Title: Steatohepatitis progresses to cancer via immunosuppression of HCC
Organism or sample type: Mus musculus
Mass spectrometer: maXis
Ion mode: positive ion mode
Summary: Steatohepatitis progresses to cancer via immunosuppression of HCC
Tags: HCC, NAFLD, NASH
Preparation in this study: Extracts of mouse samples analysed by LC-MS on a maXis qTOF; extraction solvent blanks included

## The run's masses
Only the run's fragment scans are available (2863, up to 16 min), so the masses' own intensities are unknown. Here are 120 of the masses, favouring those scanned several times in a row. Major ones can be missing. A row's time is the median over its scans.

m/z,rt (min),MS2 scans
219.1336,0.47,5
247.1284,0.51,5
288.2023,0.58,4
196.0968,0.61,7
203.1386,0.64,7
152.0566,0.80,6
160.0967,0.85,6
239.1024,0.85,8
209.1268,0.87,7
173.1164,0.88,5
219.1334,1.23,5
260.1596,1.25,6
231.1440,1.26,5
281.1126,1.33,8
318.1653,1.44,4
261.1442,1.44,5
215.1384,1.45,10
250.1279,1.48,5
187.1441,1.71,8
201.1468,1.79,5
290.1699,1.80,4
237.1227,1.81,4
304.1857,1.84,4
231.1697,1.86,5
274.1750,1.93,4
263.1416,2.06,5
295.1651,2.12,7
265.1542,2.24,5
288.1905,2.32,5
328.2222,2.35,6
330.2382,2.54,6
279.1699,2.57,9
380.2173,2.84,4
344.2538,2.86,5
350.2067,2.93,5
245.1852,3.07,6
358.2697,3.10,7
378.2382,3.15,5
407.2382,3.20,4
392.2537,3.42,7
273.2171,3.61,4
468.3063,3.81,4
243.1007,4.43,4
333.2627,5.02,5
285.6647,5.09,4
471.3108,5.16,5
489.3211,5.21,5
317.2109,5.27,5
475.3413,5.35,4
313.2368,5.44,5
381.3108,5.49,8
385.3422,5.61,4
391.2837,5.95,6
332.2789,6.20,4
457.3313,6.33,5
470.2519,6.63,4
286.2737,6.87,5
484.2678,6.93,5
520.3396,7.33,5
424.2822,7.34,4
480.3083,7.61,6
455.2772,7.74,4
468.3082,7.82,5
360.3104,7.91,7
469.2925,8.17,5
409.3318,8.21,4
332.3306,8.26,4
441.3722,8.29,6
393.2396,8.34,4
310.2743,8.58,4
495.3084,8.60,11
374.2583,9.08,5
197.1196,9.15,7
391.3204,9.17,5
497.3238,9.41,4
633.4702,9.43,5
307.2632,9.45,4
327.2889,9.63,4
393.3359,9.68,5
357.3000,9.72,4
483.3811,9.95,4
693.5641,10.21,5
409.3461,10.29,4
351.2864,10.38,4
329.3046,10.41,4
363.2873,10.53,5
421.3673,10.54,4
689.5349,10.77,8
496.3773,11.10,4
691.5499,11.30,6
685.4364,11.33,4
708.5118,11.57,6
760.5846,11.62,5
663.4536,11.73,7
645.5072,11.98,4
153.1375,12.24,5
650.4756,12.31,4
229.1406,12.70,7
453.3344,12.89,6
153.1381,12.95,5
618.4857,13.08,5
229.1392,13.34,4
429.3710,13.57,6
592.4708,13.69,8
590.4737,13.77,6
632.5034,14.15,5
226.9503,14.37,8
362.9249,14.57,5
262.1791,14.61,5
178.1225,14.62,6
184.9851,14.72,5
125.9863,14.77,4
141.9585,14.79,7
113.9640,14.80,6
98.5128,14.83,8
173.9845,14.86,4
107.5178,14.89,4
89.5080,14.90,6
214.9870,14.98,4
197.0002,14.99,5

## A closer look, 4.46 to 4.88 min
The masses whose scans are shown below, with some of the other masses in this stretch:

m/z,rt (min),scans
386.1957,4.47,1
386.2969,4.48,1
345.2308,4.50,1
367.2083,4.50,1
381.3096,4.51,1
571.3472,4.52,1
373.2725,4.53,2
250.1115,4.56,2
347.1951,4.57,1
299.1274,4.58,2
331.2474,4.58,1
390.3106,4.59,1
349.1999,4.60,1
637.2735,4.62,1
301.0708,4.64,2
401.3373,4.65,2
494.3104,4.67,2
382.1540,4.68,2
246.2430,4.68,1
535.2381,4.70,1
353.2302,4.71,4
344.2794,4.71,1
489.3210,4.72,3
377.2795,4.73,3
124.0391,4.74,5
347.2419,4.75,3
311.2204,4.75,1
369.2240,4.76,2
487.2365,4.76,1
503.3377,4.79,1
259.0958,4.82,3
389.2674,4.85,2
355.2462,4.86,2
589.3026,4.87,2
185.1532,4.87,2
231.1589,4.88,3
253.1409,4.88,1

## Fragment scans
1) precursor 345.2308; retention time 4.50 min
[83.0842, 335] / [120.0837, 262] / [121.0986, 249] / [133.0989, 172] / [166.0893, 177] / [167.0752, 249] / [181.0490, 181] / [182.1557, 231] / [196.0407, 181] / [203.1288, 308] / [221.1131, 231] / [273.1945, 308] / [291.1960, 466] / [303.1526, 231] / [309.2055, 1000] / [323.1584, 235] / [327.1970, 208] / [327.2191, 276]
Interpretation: Neutral losses: H2O to 327.2191.

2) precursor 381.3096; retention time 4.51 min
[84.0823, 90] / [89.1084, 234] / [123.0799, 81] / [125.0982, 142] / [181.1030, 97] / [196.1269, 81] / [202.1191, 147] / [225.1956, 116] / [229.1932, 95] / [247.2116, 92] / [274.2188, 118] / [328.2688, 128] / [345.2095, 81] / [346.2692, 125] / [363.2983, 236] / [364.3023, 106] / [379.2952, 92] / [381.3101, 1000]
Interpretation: Tentative composition C22H41N2O3+. This scan alone may not settle the call.

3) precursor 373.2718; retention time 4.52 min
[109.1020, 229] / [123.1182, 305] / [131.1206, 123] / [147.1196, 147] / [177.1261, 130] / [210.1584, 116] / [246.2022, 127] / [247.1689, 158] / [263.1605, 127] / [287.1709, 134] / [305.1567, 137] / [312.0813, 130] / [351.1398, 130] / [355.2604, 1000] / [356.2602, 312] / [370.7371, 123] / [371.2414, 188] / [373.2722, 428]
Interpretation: Composition C24H37O3+; not identified further. This scan alone may not settle the call.

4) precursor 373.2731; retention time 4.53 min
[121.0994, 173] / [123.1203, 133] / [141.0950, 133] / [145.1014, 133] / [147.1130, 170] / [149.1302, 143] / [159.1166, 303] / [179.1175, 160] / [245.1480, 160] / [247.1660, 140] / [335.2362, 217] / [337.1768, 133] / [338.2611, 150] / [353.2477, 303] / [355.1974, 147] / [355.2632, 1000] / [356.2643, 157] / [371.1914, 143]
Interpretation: Composition C24H37O3+; not identified further.

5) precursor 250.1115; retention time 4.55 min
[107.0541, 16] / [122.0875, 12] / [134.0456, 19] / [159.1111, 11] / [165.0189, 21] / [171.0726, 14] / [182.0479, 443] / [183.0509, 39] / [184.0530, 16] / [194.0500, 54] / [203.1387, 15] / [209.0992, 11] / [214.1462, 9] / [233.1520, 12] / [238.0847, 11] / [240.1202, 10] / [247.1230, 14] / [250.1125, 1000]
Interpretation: Tentative composition C11H16N5S+. This scan alone may not settle the call.

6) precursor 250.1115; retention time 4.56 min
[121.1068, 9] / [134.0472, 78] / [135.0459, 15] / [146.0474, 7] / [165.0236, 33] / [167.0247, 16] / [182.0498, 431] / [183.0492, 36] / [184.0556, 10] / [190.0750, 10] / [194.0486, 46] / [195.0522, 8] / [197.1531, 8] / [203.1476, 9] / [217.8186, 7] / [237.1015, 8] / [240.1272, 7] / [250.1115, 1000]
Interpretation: Tentatively N-(3-methylbut-2-enyl)-2-methylsulfanyl-7H-purin-6-amine, CSc1nc(NCC=C(C)C)c2[nH]cnc2n1 (C11H15N5S, [M+H]+). This scan alone may not settle the call. Confidence 0.54.
Assigned peaks:
- 165.0236 = C6H5N4S+ (loss of C5H11N)
- 182.0498 = C6H8N5S+ (loss of C5H8)
- 194.0486 = C7H8N5S+ (loss of C4H8)
- 250.1115 = C11H16N5S+ (precursor)
Chance of each structure for C11H15N5S [M+H]+:
- N-(3-methylbut-2-enyl)-2-methylsulfanyl-7H-purin-6-amine, CSc1nc(NCC=C(C)C)c2[nH]cnc2n1 (0.54)
- other (0.46)

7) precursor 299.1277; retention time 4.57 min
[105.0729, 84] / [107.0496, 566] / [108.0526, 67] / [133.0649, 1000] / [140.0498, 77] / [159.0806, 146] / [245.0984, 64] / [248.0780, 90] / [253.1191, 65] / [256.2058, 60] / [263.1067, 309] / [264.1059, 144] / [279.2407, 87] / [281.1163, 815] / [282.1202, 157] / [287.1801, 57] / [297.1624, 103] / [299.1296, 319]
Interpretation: Tentatively Enterolactone, O=C1OCC(Cc2cccc(O)c2)C1Cc1cccc(O)c1 (C18H18O4, [M+H]+). This scan alone may not settle the call. Confidence 0.54.
Assigned peaks:
- 107.0496 = C7H7O+
- 133.0649 = C9H9O+
- 159.0806 = C11H11O+
- 263.1067 = C18H15O2+ (loss of 2 H2O)
- 281.1163 = C18H17O3+ (loss of H2O)
- 299.1296 = C18H19O4+ (precursor)
Chance of each structure for C18H18O4 [M+H]+:
- Enterolactone, O=C1OCC(Cc2cccc(O)c2)C1Cc1cccc(O)c1 (0.54)
- 3,4-bis[(4-hydroxyphenyl)methyl]oxolan-2-one, O=C1OCC(Cc2ccc(O)cc2)C1Cc1ccc(O)cc1 (0.05)
- 4,4-bis[(3-hydroxyphenyl)methyl]oxolan-2-one, O=C1CC(Cc2cccc(O)c2)(Cc2cccc(O)c2)CO1 (0.04)
- other (0.37)

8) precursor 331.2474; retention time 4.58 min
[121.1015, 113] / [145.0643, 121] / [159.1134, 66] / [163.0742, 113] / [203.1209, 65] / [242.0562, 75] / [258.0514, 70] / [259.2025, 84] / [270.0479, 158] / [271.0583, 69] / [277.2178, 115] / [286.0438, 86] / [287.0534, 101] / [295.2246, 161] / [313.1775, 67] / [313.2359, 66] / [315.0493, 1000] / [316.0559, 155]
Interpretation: Tentative composition C18H35O5+.

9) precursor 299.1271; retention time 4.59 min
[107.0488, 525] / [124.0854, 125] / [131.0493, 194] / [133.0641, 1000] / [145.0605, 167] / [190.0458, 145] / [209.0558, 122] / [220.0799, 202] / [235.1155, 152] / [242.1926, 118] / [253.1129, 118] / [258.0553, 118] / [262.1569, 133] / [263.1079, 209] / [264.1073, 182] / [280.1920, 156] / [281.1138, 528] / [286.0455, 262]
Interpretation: Fragments with one fitting formula: 107.0488 C7H7O+.

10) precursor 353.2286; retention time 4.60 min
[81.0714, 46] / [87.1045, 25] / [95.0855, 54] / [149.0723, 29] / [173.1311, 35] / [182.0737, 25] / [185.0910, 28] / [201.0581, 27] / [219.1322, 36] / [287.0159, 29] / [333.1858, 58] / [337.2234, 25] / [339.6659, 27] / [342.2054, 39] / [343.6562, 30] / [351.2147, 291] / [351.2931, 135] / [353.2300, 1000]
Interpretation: Fragments with one fitting formula: 95.0855 C7H11+.

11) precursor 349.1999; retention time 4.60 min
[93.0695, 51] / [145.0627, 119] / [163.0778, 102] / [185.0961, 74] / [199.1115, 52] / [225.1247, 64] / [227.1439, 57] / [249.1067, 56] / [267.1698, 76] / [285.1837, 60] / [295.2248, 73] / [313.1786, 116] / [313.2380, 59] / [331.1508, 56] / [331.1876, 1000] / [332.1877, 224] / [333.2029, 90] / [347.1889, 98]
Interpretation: Composition C20H29O5+; not identified further.

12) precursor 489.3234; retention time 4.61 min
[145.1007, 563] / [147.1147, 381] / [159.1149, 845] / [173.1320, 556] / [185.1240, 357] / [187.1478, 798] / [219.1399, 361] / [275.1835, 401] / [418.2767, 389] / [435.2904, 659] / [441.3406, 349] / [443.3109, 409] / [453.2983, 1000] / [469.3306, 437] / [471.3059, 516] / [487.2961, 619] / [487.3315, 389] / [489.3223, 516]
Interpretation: Neutral losses: 3 H2O to 435.2904. Fragments with one fitting formula: 173.1320 C13H17+, 145.1007 C11H13+.

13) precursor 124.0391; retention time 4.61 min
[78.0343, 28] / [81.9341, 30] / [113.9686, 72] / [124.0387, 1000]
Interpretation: Ion C6H6NO2+, likely [M+H]+ of C6H5NO2; structure open.

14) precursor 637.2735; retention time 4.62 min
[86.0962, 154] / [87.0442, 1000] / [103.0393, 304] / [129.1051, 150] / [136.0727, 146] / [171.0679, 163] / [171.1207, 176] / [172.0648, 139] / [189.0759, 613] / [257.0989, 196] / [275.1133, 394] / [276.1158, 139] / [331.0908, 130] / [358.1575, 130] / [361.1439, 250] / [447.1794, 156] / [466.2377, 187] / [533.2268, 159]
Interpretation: Fragments with one fitting formula: 103.0393 C4H7O3+, 87.0442 C4H7O2+, 86.0962 C5H12N+. Possible markers: 86.0962 (leucine or isoleucine immonium).

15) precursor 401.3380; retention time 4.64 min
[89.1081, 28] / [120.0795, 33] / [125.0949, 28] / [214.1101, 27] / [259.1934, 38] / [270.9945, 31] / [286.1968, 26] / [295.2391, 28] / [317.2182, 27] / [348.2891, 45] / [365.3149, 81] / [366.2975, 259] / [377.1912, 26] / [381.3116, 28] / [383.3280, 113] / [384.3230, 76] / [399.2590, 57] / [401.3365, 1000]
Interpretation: Tentative composition C22H45N2O4+. This scan alone may not settle the call.

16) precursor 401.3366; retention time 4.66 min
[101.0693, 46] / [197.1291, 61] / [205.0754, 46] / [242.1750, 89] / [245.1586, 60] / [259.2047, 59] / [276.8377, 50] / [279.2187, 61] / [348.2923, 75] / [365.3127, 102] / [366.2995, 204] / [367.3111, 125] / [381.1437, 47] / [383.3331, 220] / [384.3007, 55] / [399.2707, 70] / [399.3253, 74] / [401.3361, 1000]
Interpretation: Tentative composition C22H45N2O4+. This scan alone may not settle the call.

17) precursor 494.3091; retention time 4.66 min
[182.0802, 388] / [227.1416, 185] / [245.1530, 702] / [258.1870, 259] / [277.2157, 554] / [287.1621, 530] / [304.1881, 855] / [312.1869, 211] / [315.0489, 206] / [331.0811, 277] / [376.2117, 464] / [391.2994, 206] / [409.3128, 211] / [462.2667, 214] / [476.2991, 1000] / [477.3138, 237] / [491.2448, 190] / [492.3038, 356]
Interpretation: Tentative composition C27H44NO7+. Confidence 0.81.
Assigned peaks:
- 182.0802 = C9H12NO3+
- 227.1416 = C16H19O+
- 245.1530 = C16H21O2+
- 277.2157 = C18H29O2+
- 376.2117 = C21H30NO5+
- 476.2991 = C27H42NO6+ (loss of H2O)

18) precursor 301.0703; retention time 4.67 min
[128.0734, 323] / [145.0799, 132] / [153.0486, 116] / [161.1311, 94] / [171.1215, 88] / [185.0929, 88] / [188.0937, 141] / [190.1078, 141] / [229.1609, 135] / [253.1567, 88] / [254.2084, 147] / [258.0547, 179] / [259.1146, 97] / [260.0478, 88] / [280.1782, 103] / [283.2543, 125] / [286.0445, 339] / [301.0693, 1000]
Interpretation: Tentative composition C16H13O6+.

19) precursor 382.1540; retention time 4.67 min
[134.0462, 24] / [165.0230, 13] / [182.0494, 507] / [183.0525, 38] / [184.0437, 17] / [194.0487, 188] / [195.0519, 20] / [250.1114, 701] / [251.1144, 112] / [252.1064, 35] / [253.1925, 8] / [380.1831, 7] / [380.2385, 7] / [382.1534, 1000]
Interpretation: [M+H]+ of C16H23N5O4S, probably CSc1nc(NCC=C(C)C)c2ncn(C3OC(CO)C(O)C3O)c2n1. Confidence 0.75.
Assigned peaks:
- 182.0494 = C6H8N5S+
- 250.1114 = C11H16N5S+ (*n1cnc2c(NCC=C(C)C)nc(SC)nc21)
- 382.1534 = C16H24N5O4S+ (precursor)
Chance of each structure for C16H23N5O4S [M+H]+:
- CSc1nc(NCC=C(C)C)c2ncn(C3OC(CO)C(O)C3O)c2n1 (0.75)
- other (0.25)

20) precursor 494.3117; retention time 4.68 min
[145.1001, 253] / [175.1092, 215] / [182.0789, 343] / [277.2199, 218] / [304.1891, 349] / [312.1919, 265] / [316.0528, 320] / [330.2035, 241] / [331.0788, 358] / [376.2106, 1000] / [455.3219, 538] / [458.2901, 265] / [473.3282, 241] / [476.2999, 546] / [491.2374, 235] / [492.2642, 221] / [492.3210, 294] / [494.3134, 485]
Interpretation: Tentative composition C27H44NO7+. This scan alone may not settle the call.

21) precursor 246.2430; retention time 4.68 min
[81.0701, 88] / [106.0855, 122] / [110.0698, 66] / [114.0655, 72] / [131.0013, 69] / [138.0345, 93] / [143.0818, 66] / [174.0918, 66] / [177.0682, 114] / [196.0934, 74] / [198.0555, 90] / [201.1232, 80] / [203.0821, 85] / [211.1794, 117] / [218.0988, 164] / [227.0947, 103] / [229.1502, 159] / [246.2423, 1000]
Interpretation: Composition C14H32NO2+; not identified further. This scan alone may not settle the call.

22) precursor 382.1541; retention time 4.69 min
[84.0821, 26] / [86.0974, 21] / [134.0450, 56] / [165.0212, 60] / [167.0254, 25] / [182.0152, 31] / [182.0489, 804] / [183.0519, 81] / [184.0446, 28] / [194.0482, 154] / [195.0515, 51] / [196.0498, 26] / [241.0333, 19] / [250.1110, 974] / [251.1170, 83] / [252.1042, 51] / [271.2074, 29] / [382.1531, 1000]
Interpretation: [M+H]+ of C16H23N5O4S, probably CSc1nc(NCC=C(C)C)c2ncn(C3OC(CO)C(O)C3O)c2n1. Confidence 0.75. Likely class: Purine nucleosides.
Assigned peaks:
- 165.0212 = C5H9O4S+
- 182.0489 = C6H8N5S+
- 250.1110 = C11H16N5S+ (*n1cnc2c(NCC=C(C)C)nc(SC)nc21)
- 252.1042 = C13H18NO2S+
- 382.1531 = C16H24N5O4S+ (precursor)
Chance of each structure for C16H23N5O4S [M+H]+:
- CSc1nc(NCC=C(C)C)c2ncn(C3OC(CO)C(O)C3O)c2n1 (0.75)
- other (0.25)

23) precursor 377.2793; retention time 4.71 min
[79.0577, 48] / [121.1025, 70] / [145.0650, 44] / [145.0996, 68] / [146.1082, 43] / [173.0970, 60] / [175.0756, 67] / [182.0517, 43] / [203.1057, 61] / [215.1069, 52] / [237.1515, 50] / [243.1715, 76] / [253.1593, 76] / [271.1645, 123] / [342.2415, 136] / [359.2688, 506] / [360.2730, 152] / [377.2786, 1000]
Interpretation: Composition C22H37N2O3+; not identified further. Confidence 0.94.
Assigned peaks:
- 145.0650 = C10H9O+
- 175.0756 = C11H11O2+
- 203.1057 = C13H15O2+
- 342.2415 = C22H32NO2+ (loss of H2O + NH3)
- 359.2688 = C22H35N2O2+ (loss of H2O)
- 377.2786 = C22H37N2O3+ (precursor)

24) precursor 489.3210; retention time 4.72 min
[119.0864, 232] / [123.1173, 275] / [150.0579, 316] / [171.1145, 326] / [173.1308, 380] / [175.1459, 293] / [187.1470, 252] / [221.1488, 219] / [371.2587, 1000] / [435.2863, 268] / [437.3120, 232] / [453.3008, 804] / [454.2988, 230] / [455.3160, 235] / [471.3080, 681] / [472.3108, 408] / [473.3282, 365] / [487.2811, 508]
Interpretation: Tentative composition C29H45O6+.

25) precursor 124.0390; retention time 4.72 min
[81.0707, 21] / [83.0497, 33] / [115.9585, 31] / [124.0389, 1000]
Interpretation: Composition C6H6NO2+; not identified further.

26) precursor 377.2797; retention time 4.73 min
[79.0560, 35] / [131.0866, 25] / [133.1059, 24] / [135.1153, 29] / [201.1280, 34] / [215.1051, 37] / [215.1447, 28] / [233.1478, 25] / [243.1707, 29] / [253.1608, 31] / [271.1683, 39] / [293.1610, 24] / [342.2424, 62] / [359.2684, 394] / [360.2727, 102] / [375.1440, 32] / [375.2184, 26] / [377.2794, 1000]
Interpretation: Ion C22H37N2O3+, likely [M+H]+ of C22H36N2O3; structure open. Confidence 0.76.
Assigned peaks:
- 201.1280 = C14H17O+
- 243.1707 = C12H23N2O3+
- 342.2424 = C22H32NO2+ (loss of H2O + NH3)
- 359.2684 = C22H35N2O2+ (loss of H2O)
- 377.2794 = C22H37N2O3+ (precursor)

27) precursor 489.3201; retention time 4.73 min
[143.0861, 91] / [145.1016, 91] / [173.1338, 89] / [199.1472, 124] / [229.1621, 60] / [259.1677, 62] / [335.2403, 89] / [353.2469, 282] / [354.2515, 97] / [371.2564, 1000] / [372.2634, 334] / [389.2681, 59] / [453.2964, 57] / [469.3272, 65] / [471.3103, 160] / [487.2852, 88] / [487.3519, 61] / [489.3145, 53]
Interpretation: Composition C29H45O6+; not identified further. Confidence 0.98.
Assigned peaks:
- 143.0861 = C11H11+
- 145.1016 = C11H13+
- 199.1472 = C15H19+
- 259.1677 = C17H23O2+
- 353.2469 = C24H33O2+
- 371.2564 = C24H35O3+
- 372.2634 = C24H36O3+•
- 389.2681 = C24H37O4+
- 471.3103 = C29H43O5+ (loss of H2O)
- 489.3145 = C29H45O6+ (precursor)

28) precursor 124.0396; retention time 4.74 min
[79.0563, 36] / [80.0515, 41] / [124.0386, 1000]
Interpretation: Tentative composition C6H6NO2+. This scan alone may not settle the call.

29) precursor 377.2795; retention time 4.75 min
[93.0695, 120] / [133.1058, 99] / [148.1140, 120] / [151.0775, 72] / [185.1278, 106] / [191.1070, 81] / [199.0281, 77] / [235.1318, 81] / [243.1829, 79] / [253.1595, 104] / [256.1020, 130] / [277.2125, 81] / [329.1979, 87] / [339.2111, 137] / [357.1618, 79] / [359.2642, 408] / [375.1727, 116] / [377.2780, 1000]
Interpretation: Tentative composition C22H37N2O3+.

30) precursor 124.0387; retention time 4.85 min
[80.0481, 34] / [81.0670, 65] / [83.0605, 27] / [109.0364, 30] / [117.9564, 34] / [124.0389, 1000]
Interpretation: Composition C6H6NO2+; not identified further. This scan alone may not settle the call.

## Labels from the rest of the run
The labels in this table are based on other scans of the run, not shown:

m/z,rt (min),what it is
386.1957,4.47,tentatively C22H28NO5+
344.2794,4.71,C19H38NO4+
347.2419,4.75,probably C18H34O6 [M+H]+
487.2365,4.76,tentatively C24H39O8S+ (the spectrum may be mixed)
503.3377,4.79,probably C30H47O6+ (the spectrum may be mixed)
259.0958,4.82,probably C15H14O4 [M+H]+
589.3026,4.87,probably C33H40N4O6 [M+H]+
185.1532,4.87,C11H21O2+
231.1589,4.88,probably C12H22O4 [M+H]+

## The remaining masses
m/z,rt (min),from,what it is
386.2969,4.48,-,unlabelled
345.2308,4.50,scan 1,unlabelled
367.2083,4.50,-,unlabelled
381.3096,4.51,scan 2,tentatively C22H41N2O3+
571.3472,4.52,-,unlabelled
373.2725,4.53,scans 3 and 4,probably C24H37O3+
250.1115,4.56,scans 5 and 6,"tentatively N-(3-methylbut-2-enyl)-2-methylsulfanyl-7H-purin-6-amine, C11H15N5S [M+H]+"
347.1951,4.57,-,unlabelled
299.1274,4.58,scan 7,"tentatively Enterolactone, C18H18O4 [M+H]+"
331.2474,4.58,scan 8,tentatively C18H35O5+
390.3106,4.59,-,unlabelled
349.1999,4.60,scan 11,probably C20H29O5+
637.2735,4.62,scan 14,unlabelled
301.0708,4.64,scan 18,tentatively C16H13O6+
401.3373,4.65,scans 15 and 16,tentatively C22H45N2O4+
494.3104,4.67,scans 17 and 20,tentatively C27H44NO7+
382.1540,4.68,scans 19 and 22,"likely CSc1nc(NCC=C(C)C)c2ncn(C3OC(CO)C(O)C3O)c2n1, C16H23N5O4S [M+H]+"
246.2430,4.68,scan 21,probably C14H32NO2+
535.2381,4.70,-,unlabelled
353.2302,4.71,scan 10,unlabelled
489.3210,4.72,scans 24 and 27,tentatively C29H45O6+
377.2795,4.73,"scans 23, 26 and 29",probably C22H36N2O3 [M+H]+
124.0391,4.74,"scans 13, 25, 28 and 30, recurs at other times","probably C6H5NO2 [M+H]+ (perhaps background, or a peak's tail)"
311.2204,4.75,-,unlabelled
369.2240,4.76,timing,probably [M+Na]+ of the molecule that gives 347.2419 (C18H34O6)
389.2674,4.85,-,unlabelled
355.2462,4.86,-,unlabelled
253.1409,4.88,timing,probably [M+Na]+ of the molecule that gives 231.1589 (C12H22O4)

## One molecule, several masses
- At 4.75 min, 2 masses probably come from one molecule, C18H34O6: 347.2419 [M+H]+ and 369.2240 [M+Na]+.
- At 4.88 min, 2 masses probably come from one molecule, C12H22O4: 231.1589 [M+H]+ and 253.1409 [M+Na]+.